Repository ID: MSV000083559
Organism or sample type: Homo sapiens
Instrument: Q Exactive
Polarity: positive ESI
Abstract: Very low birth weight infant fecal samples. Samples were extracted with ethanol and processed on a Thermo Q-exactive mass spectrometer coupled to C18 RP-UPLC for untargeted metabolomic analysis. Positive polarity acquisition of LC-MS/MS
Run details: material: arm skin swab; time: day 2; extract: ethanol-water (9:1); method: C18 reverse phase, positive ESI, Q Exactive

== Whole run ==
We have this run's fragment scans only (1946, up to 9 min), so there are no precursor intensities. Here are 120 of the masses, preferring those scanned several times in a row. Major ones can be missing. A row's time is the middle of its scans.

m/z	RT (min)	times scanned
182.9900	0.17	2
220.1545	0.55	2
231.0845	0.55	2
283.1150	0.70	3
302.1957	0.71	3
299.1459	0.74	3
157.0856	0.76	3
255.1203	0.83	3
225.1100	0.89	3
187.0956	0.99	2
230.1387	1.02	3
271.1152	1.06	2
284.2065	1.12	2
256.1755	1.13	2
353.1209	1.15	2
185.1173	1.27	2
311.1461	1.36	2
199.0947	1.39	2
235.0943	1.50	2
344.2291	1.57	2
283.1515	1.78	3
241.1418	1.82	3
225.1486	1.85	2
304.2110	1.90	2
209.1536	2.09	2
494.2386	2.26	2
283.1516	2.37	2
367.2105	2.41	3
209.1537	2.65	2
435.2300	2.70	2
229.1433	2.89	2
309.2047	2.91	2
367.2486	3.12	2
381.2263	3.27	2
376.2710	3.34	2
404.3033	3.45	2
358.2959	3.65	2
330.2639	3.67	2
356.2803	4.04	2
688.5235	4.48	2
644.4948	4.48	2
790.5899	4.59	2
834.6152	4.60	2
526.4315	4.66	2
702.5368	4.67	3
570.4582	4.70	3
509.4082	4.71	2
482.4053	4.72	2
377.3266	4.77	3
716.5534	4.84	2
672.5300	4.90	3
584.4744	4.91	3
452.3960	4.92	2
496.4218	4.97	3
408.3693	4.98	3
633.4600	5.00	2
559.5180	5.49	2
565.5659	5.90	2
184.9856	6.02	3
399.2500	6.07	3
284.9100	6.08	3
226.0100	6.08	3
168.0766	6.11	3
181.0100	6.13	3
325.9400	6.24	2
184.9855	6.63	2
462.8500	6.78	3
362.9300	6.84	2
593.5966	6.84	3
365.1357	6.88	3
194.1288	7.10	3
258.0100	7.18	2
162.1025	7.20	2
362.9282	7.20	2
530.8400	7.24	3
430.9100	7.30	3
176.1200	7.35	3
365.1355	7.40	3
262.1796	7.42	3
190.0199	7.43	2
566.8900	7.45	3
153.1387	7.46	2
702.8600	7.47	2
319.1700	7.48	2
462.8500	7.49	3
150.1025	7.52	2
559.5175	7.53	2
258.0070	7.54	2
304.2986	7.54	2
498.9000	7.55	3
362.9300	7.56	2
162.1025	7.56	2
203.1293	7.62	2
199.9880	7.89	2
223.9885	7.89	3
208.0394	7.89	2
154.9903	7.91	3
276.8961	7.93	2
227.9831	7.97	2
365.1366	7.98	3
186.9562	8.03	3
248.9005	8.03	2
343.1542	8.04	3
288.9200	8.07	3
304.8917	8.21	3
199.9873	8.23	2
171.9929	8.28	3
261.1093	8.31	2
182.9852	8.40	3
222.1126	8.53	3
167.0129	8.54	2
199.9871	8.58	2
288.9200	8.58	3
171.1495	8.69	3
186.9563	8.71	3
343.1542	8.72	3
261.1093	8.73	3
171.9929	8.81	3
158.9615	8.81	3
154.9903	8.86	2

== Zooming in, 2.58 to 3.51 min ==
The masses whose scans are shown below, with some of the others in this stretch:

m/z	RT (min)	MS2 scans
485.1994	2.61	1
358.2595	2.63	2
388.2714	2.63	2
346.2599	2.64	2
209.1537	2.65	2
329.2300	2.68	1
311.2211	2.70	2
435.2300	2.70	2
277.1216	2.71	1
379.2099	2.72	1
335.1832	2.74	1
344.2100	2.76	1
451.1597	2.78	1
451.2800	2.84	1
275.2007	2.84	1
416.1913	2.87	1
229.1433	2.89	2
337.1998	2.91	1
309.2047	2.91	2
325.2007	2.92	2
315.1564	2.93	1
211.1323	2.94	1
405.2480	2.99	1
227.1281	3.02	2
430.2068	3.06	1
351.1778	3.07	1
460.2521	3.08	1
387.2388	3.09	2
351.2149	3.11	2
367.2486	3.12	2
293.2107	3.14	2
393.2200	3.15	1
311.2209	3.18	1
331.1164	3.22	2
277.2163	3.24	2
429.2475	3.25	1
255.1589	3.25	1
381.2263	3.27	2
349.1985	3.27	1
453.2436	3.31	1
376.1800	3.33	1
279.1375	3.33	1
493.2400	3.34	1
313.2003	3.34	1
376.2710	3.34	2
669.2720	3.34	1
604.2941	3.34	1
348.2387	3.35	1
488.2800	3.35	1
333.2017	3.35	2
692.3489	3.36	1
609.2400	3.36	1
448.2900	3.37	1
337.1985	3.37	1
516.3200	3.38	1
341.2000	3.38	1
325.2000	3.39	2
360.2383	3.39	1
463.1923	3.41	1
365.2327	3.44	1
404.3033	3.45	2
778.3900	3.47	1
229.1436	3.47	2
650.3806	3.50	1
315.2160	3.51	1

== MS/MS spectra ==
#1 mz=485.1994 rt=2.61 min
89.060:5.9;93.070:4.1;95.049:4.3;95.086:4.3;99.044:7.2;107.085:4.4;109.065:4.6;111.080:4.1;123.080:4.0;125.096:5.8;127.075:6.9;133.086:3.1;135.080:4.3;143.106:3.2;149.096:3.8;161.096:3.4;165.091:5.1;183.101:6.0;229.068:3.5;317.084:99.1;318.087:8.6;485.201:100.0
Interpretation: Likely formula C21H34O11 ([M+Na]+, ion C21H34NaO11+).
Peak assignments: 485.201 = precursor; 317.084 = C11H18NaO9+; 183.101 = C10H15O3+; 165.091 = C10H13O2+; 135.080 = C9H11O+; 127.075 = C7H11O2+; 125.096 = C8H13O+; 123.080 = C8H11O+; 111.080 = C7H11O+; 109.065 = C7H9O+; 107.085 = C8H11+; 99.044 = C5H7O2+; 95.086 = C7H11+; 95.049 = C6H7O+; 93.070 = C7H9+; 89.060 = C4H9O2+

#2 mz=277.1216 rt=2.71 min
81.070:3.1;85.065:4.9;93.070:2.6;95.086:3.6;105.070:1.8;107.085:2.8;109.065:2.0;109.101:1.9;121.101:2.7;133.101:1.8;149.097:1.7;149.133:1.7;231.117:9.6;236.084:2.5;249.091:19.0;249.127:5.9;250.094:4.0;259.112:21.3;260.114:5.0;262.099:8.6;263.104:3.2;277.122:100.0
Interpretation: Composition C19H17O2+; not identified further.
Peak assignments: 277.122 = precursor; 262.099 = C18H14O2+•; 259.112 = C19H15O+ loss of H2O; 249.127 = C18H17O+ loss of CO; 249.091 = C17H13O2+ loss of C2H4; 236.084 = C16H12O2+•; 231.117 = C18H15+ loss of CH2O2; 109.065 = C7H9O+; 107.085 = C8H11+; 105.070 = C8H9+; 95.086 = C7H11+; 93.070 = C7H9+; 85.065 = C5H9O+; 81.070 = C6H9+

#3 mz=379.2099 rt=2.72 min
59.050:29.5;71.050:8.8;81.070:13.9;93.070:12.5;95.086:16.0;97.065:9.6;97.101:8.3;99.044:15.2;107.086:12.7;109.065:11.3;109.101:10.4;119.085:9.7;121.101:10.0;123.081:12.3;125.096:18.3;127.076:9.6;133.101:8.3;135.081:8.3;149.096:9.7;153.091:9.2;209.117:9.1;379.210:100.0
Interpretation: Composition C19H32NaO6+; not identified further. Another ion of the same compound would help confirm this.
Peak assignments: 379.210 = precursor; 209.117 = C12H17O3+; 153.091 = C9H13O2+; 149.096 = C10H13O+; 135.081 = C9H11O+; 133.101 = C10H13+; 127.076 = C7H11O2+; 125.096 = C8H13O+; 123.081 = C8H11O+; 121.101 = C9H13+; 119.085 = C9H11+; 109.101 = C8H13+; 109.065 = C7H9O+; 107.086 = C8H11+; 99.044 = C5H7O2+; 97.101 = C7H13+; 97.065 = C6H9O+; 95.086 = C7H11+; 93.070 = C7H9+; 81.070 = C6H9+; 71.050 = C4H7O+; 59.050 = C3H7O+

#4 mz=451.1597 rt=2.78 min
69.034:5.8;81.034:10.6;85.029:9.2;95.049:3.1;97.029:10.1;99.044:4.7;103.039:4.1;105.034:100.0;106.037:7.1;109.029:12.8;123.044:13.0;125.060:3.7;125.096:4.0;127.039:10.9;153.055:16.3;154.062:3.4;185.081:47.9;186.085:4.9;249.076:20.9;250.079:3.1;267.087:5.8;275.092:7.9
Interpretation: Likely formula C22H26O10 ([M+H]+, ion C22H27O10+).
Peak assignments: 275.092 = C15H15O5+; 267.087 = C13H15O6+; 249.076 = C13H13O5+; 185.081 = C9H13O4+; 153.055 = C8H9O3+; 127.039 = C6H7O3+; 125.096 = C8H13O+; 123.044 = C7H7O2+; 109.029 = C6H5O2+; 105.034 = C7H5O+; 103.039 = C4H7O3+; 99.044 = C5H7O2+; 97.029 = C5H5O2+; 85.029 = C4H5O2+; 81.034 = C5H5O+; 69.034 = C4H5O+
Possible structures for C22H26O10 [M+H]+ (probability): COc1cc(OC2OC(COC(=O)c3ccccc3)C(O)C(O)C2O)cc(OC)c1OC (in silico) (0.18); none of these (0.82)

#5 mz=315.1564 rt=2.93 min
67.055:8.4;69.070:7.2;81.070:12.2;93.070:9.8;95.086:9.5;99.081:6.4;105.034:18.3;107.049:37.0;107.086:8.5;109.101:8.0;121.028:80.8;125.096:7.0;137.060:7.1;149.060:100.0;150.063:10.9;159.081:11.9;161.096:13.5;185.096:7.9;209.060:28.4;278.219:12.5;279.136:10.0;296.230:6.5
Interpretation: Tentative composition C17H24NaO4+. Another ion of the same compound would help confirm this.
Peak assignments: 185.096 = C13H13O+; 161.096 = C11H13O+; 159.081 = C11H11O+; 149.060 = C9H9O2+; 137.060 = C8H9O2+; 125.096 = C8H13O+; 121.028 = C7H5O2+; 109.101 = C8H13+; 107.086 = C8H11+; 107.049 = C7H7O+; 105.034 = C7H5O+; 99.081 = C6H11O+; 95.086 = C7H11+; 93.070 = C7H9+; 81.070 = C6H9+; 69.070 = C5H9+; 67.055 = C5H7+

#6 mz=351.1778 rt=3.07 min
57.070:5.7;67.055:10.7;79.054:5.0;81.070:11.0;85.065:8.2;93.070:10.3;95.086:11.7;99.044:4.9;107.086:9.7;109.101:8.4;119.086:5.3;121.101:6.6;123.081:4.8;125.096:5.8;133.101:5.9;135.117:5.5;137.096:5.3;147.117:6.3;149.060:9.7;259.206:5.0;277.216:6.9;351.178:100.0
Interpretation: Likely formula C17H28O6 ([M+Na]+, ion C17H28NaO6+). Another ion of the same compound would help confirm this.
Peak assignments: 351.178 = precursor; 149.060 = C9H9O2+; 147.117 = C11H15+; 137.096 = C9H13O+; 135.117 = C10H15+; 133.101 = C10H13+; 125.096 = C8H13O+; 123.081 = C8H11O+; 121.101 = C9H13+; 119.086 = C9H11+; 109.101 = C8H13+; 107.086 = C8H11+; 99.044 = C5H7O2+; 95.086 = C7H11+; 93.070 = C7H9+; 85.065 = C5H9O+; 81.070 = C6H9+; 79.054 = C6H7+; 67.055 = C5H7+; 57.070 = C4H9+

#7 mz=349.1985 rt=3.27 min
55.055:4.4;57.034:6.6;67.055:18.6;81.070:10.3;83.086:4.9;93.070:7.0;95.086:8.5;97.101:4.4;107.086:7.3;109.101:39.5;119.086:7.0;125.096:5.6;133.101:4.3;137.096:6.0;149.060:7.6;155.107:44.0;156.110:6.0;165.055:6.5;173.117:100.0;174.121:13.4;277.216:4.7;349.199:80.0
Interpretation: Composition C20H29O5+; not identified further. May be an in-source fragment.
Peak assignments: 349.199 = precursor; 277.216 = C18H29O2+ loss of C2O3; 173.117 = C9H17O3+; 165.055 = C9H9O3+; 155.107 = C9H15O2+; 149.060 = C9H9O2+; 137.096 = C9H13O+; 133.101 = C10H13+; 125.096 = C8H13O+; 119.086 = C9H11+; 109.101 = C8H13+; 107.086 = C8H11+; 97.101 = C7H13+; 95.086 = C7H11+; 93.070 = C7H9+; 83.086 = C6H11+; 81.070 = C6H9+; 67.055 = C5H7+; 57.034 = C3H5O+; 55.055 = C4H7+

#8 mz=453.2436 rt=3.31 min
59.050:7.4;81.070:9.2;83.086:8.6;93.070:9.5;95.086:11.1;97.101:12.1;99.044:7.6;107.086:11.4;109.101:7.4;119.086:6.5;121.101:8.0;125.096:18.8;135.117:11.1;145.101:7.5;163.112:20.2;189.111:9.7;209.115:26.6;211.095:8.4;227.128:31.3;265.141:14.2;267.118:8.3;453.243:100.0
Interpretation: Possibly a dimer of the ion at 227.128. Small ions: 145.101 C11H13+, 135.117 C10H15+, 121.101 C9H13+, 119.086 C9H11+, 109.101 C8H13+, 107.086 C8H11+, 97.101 C7H13+, 95.086 C7H11+, 93.070 C7H9+, 83.086 C6H11+, 81.070 C6H9+, 59.050 C3H7O+. Formula: undetermined. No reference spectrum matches.

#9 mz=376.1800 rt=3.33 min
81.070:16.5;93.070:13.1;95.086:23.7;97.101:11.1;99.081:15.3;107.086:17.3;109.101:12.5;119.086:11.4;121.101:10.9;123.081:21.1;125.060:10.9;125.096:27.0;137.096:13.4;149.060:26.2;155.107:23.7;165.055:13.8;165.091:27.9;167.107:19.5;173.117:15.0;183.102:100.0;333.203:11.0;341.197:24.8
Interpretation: Small ions: 121.101 C9H13+, 119.086 C9H11+, 109.101 C8H13+, 107.086 C8H11+, 97.101 C7H13+, 95.086 C7H11+, 93.070 C7H9+, 81.070 C6H9+. Candidate ion formulas, none certain: C17H30NO6S+, score 0.20. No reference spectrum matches.

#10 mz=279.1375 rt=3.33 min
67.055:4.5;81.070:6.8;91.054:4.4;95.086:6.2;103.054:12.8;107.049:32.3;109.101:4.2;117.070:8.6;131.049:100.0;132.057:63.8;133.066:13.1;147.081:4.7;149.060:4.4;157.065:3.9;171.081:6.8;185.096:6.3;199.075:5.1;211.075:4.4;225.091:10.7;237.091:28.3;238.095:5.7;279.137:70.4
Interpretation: Tentative composition C19H19O2+.
Peak assignments: 279.137 = precursor; 237.091 = C16H13O2+ loss of C3H6; 225.091 = C15H13O2+ loss of C4H6; 211.075 = C14H11O2+ loss of C5H8; 199.075 = C13H11O2+ loss of C6H8; 185.096 = C13H13O+ loss of C6H6O; 171.081 = C12H11O+; 149.060 = C9H9O2+; 147.081 = C10H11O+; 133.066 = C9H9O+; 132.057 = C9H8O+•; 131.049 = C9H7O+; 117.070 = C9H9+; 109.101 = C8H13+; 107.049 = C7H7O+; 103.054 = C8H7+; 95.086 = C7H11+; 91.054 = C7H7+; 81.070 = C6H9+; 67.055 = C5H7+

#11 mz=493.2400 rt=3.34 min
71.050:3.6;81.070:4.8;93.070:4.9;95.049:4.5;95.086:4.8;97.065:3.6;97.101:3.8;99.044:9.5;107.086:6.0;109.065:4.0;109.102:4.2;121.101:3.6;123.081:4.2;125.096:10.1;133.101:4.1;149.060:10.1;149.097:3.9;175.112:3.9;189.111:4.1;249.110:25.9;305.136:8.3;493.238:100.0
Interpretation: Likely formula C24H38O9 ([M+Na]+, ion C24H38NaO9+).
Peak assignments: 493.238 = precursor; 305.136 = C15H22NaO5+; 249.110 = C12H18NaO4+; 189.111 = C9H17O4+; 175.112 = C12H15O+; 149.097 = C10H13O+; 149.060 = C9H9O2+; 133.101 = C10H13+; 125.096 = C8H13O+; 123.081 = C8H11O+; 121.101 = C9H13+; 109.102 = C8H13+; 109.065 = C7H9O+; 107.086 = C8H11+; 99.044 = C5H7O2+; 97.101 = C7H13+; 97.065 = C6H9O+; 95.086 = C7H11+; 95.049 = C6H7O+; 93.070 = C7H9+; 81.070 = C6H9+; 71.050 = C4H7O+

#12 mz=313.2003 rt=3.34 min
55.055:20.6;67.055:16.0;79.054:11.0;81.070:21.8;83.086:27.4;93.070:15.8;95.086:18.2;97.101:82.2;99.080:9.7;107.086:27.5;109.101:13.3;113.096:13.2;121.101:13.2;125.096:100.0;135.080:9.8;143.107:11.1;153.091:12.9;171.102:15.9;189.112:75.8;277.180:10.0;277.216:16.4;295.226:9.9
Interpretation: Tentative composition C17H29O5+.
Peak assignments: 277.180 = C17H25O3+ loss of 2 H2O; 189.112 = C9H17O4+; 171.102 = C9H15O3+; 153.091 = C9H13O2+; 143.107 = C8H15O2+; 135.080 = C9H11O+; 125.096 = C8H13O+; 121.101 = C9H13+; 113.096 = C7H13O+; 109.101 = C8H13+; 107.086 = C8H11+; 99.080 = C6H11O+; 97.101 = C7H13+; 95.086 = C7H11+; 93.070 = C7H9+; 83.086 = C6H11+; 81.070 = C6H9+; 79.054 = C6H7+; 67.055 = C5H7+; 55.055 = C4H7+

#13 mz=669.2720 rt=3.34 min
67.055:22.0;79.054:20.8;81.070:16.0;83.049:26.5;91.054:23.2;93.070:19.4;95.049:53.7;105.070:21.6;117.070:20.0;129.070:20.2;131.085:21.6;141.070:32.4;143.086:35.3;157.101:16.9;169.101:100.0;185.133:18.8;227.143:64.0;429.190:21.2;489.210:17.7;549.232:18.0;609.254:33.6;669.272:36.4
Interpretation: Likely formula C30H46O15 ([M+Na]+, ion C30H46NaO15+). Another ion of the same compound would help confirm this.
Peak assignments: 669.272 = precursor; 489.210 = C24H34NaO9+; 429.190 = C22H30NaO7+; 227.143 = C16H19O+; 185.133 = C14H17+; 169.101 = C13H13+; 157.101 = C12H13+; 143.086 = C11H11+; 141.070 = C11H9+; 131.085 = C10H11+; 129.070 = C10H9+; 117.070 = C9H9+; 105.070 = C8H9+; 95.049 = C6H7O+; 93.070 = C7H9+; 91.054 = C7H7+; 83.049 = C5H7O+; 81.070 = C6H9+; 79.054 = C6H7+; 67.055 = C5H7+

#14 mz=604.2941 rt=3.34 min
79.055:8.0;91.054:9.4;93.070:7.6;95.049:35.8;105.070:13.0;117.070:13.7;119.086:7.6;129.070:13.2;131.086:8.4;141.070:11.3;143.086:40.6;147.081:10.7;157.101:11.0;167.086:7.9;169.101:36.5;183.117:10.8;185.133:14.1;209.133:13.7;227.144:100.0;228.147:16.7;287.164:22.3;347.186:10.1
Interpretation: Likely formula C28H42O13 ([M+NH4]+, ion C28H46NO13+). A better scan would help confirm this.
Peak assignments: 347.186 = C20H27O5+; 287.164 = C18H23O3+; 227.144 = C16H19O+; 209.133 = C16H17+; 185.133 = C14H17+; 183.117 = C14H15+; 169.101 = C13H13+; 167.086 = C13H11+; 157.101 = C12H13+; 147.081 = C10H11O+; 143.086 = C11H11+; 141.070 = C11H9+; 131.086 = C10H11+; 129.070 = C10H9+; 119.086 = C9H11+; 117.070 = C9H9+; 105.070 = C8H9+; 95.049 = C6H7O+; 93.070 = C7H9+; 91.054 = C7H7+; 79.055 = C6H7+

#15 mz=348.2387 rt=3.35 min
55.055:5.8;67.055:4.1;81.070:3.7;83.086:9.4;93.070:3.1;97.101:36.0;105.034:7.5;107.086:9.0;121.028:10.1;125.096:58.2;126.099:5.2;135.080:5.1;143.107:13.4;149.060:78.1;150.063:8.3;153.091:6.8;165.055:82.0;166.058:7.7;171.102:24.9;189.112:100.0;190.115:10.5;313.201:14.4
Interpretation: Likely formula C17H30O6 ([M+NH4]+, ion C17H34NO6+).
Peak assignments: 313.201 = C17H29O5+ loss of H2O + NH3; 189.112 = C9H17O4+; 171.102 = C9H15O3+; 165.055 = C9H9O3+; 153.091 = C9H13O2+; 149.060 = C9H9O2+; 143.107 = C8H15O2+; 135.080 = C9H11O+; 125.096 = C8H13O+; 121.028 = C7H5O2+; 107.086 = C8H11+; 105.034 = C7H5O+; 97.101 = C7H13+; 83.086 = C6H11+; 67.055 = C5H7+; 55.055 = C4H7+

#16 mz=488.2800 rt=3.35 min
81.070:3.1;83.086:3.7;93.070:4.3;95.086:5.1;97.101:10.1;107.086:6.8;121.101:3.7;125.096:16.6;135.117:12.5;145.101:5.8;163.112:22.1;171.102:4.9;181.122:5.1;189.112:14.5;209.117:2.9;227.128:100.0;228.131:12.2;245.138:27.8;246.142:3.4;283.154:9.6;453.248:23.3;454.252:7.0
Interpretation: Small ions: 145.101 C11H13+, 135.117 C10H15+, 107.086 C8H11+, 97.101 C7H13+, 95.086 C7H11+. Formula: undetermined. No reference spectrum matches.

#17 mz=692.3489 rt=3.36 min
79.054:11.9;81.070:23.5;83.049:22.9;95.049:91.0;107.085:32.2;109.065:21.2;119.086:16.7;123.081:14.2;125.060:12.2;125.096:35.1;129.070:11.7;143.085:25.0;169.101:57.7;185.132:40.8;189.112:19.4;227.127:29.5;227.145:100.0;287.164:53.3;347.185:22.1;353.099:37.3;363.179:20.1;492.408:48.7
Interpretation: Small ions: 169.101 C13H13+, 143.085 C11H11+, 129.070 C10H9+, 123.081 C8H11O+, 119.086 C9H11+, 107.085 C8H11+, 81.070 C6H9+, 79.054 C6H7+. Formula: undetermined. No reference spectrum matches.

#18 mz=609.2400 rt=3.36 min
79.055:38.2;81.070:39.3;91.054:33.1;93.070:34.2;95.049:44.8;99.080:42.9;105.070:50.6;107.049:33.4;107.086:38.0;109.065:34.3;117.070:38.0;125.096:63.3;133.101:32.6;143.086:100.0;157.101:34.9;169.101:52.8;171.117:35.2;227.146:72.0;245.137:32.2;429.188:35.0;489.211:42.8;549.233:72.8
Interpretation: C33H35F2N2O7+ fits the precursor's mass; [M+H]+ of C33H34F2N2O7. Structure not assigned.
Peak assignments: 549.233 = C32H33F2NO5+•; 245.137 = C12H21O5+; 171.117 = C13H15+; 169.101 = C13H13+; 157.101 = C12H13+; 143.086 = C11H11+; 133.101 = C10H13+; 125.096 = C8H13O+; 109.065 = C7H9O+; 107.086 = C8H11+; 105.070 = C8H9+; 99.080 = C6H11O+; 95.049 = C6H7O+; 93.070 = C7H9+; 91.054 = C7H7+; 81.070 = C6H9+

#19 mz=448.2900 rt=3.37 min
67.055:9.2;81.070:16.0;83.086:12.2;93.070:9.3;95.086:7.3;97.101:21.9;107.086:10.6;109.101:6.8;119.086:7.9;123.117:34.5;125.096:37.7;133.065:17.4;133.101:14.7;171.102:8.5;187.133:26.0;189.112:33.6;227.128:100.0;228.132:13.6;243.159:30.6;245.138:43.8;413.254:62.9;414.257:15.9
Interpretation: Tentative composition C22H42NO8+.
Peak assignments: 413.254 = C22H37O7+ loss of H2O + NH3; 245.138 = C12H21O5+; 243.159 = C13H23O4+; 227.128 = C12H19O4+; 189.112 = C9H17O4+; 187.133 = C10H19O3+; 171.102 = C9H15O3+; 133.101 = C10H13+; 133.065 = C9H9O+; 125.096 = C8H13O+; 123.117 = C9H15+; 119.086 = C9H11+; 109.101 = C8H13+; 107.086 = C8H11+; 97.101 = C7H13+; 95.086 = C7H11+; 93.070 = C7H9+; 83.086 = C6H11+; 81.070 = C6H9+; 67.055 = C5H7+

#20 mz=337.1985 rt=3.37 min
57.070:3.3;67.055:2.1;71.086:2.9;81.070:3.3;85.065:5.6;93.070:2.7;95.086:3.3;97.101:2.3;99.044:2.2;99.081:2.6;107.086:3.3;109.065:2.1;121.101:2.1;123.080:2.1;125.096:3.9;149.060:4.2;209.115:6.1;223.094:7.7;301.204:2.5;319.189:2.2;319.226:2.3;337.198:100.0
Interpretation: Composition C17H30NaO5+; not identified further. Another ion of the same compound would help confirm this.
Peak assignments: 337.198 = precursor; 319.189 = C17H28NaO4+ loss of H2O; 223.094 = C10H16NaO4+; 209.115 = C10H18NaO3+; 149.060 = C9H9O2+; 125.096 = C8H13O+; 123.080 = C8H11O+; 121.101 = C9H13+; 109.065 = C7H9O+; 107.086 = C8H11+; 99.081 = C6H11O+; 99.044 = C5H7O2+; 97.101 = C7H13+; 95.086 = C7H11+; 93.070 = C7H9+; 85.065 = C5H9O+; 81.070 = C6H9+; 71.086 = C5H11+; 67.055 = C5H7+; 57.070 = C4H9+

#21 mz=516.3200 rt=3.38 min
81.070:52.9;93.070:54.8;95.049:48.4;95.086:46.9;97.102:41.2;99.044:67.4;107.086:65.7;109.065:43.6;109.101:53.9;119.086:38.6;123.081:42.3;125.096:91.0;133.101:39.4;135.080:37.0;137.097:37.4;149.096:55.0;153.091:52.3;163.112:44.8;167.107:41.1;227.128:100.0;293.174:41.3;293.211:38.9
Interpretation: Tentative composition C26H46NO9+.
Peak assignments: 293.211 = C18H29O3+; 293.174 = C17H25O4+; 227.128 = C12H19O4+; 167.107 = C10H15O2+; 163.112 = C11H15O+; 153.091 = C9H13O2+; 149.096 = C10H13O+; 137.097 = C9H13O+; 135.080 = C9H11O+; 133.101 = C10H13+; 125.096 = C8H13O+; 123.081 = C8H11O+; 119.086 = C9H11+; 109.101 = C8H13+; 109.065 = C7H9O+; 107.086 = C8H11+; 99.044 = C5H7O2+; 97.102 = C7H13+; 95.086 = C7H11+; 95.049 = C6H7O+; 93.070 = C7H9+; 81.070 = C6H9+
Possible structures for C26H42O9 [M+NH4]+ (probability): Pseudomonic acid D, CC(=CC(=O)OCCCCC=CCCC(=O)O)CC1OCC(CC2OC2C(C)C(C)O)C(O)C1O (0.43); none of these (0.57)

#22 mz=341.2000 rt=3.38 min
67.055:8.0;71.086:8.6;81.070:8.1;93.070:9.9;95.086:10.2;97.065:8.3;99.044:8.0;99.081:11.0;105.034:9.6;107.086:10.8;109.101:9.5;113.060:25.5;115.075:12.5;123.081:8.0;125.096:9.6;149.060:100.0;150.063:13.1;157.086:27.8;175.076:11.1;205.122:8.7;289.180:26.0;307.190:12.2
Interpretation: Small ions: 109.101 C8H13+, 107.086 C8H11+, 95.086 C7H11+, 93.070 C7H9+, 81.070 C6H9+, 71.086 C5H11+, 67.055 C5H7+. Formula: undetermined. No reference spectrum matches.

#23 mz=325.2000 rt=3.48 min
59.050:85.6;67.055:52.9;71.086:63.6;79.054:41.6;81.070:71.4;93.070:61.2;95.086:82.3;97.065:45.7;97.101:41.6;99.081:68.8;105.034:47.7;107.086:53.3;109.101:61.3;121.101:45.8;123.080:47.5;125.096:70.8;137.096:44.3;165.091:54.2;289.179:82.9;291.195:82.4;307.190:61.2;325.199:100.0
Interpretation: Composition C18H29O5+; not identified further.
Peak assignments: 325.199 = precursor; 307.190 = C18H27O4+ loss of H2O; 289.179 = C18H25O3+ loss of 2 H2O; 165.091 = C10H13O2+; 137.096 = C9H13O+; 125.096 = C8H13O+; 123.080 = C8H11O+; 121.101 = C9H13+; 109.101 = C8H13+; 107.086 = C8H11+; 105.034 = C7H5O+; 99.081 = C6H11O+; 97.101 = C7H13+; 97.065 = C6H9O+; 95.086 = C7H11+; 93.070 = C7H9+; 81.070 = C6H9+; 79.054 = C6H7+; 71.086 = C5H11+; 67.055 = C5H7+; 59.050 = C3H7O+

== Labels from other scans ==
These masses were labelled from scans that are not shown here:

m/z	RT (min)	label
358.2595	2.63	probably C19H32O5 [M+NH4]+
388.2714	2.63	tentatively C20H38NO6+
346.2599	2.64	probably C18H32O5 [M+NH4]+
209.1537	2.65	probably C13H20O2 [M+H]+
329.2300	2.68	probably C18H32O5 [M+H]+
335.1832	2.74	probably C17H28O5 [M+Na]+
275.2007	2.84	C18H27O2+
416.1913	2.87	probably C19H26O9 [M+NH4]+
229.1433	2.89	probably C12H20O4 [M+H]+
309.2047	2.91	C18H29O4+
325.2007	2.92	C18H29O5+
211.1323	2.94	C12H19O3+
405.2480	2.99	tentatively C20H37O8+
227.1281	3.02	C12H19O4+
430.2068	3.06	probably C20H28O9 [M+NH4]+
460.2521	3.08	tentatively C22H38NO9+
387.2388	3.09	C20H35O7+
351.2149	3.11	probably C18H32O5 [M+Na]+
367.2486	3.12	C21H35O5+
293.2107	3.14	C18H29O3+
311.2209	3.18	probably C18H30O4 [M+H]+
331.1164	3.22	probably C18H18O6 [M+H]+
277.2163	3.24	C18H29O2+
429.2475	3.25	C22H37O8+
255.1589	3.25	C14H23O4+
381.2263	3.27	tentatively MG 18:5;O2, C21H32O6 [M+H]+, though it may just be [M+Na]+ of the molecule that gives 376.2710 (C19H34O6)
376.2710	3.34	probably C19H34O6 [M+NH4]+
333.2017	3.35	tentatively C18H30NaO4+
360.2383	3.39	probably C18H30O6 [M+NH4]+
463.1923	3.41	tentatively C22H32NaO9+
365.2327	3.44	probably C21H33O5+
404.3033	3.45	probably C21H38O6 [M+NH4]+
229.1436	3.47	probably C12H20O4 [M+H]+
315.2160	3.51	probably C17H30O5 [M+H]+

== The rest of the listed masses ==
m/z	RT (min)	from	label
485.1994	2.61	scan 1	probably C21H34O11 [M+Na]+
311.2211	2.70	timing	probably [M+H-H2O]+ of the molecule that gives 346.2599 (C18H32O5)
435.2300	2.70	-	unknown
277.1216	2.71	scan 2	C19H17O2+
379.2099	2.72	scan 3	probably C19H32NaO6+
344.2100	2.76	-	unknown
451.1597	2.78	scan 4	probably C22H26O10 [M+H]+
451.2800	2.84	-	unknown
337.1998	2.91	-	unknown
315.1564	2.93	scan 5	tentatively C17H24NaO4+
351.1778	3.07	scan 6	probably C17H28O6 [M+Na]+
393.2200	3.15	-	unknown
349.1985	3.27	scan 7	probably C20H29O5+
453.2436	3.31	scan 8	unknown
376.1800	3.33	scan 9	unknown
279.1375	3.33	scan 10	tentatively C19H19O2+
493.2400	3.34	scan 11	probably C24H38O9 [M+Na]+
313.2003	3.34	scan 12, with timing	probably [M+H-H2O]+ of the molecule that gives 348.2387 (C17H30O6)
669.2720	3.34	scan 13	probably C30H46O15 [M+Na]+
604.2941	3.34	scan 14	probably C28H42O13 [M+NH4]+
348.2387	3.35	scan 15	probably C17H30O6 [M+NH4]+
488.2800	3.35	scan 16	unknown
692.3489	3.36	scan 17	unknown
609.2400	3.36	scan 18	probably C33H34F2N2O7 [M+H]+
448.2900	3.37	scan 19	tentatively C22H42NO8+
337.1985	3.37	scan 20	probably C17H30NaO5+
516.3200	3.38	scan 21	tentatively C26H46NO9+
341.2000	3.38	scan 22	unknown
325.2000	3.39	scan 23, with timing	probably [M+H-H2O]+ of the molecule that gives 360.2383 (C18H30O6)
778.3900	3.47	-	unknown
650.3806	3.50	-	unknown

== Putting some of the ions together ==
- At 2.64 min, 2 masses probably come from one molecule, C18H32O5: 346.2599 [M+NH4]+ and 311.2211 [M+H-H2O]+.
- At 3.35 min, 2 masses probably come from one molecule, C17H30O6: 348.2387 [M+NH4]+ and 313.2003 [M+H-H2O]+.
- At 3.39 min, 2 masses probably come from one molecule, C18H30O6: 360.2383 [M+NH4]+ and 325.2000 [M+H-H2O]+.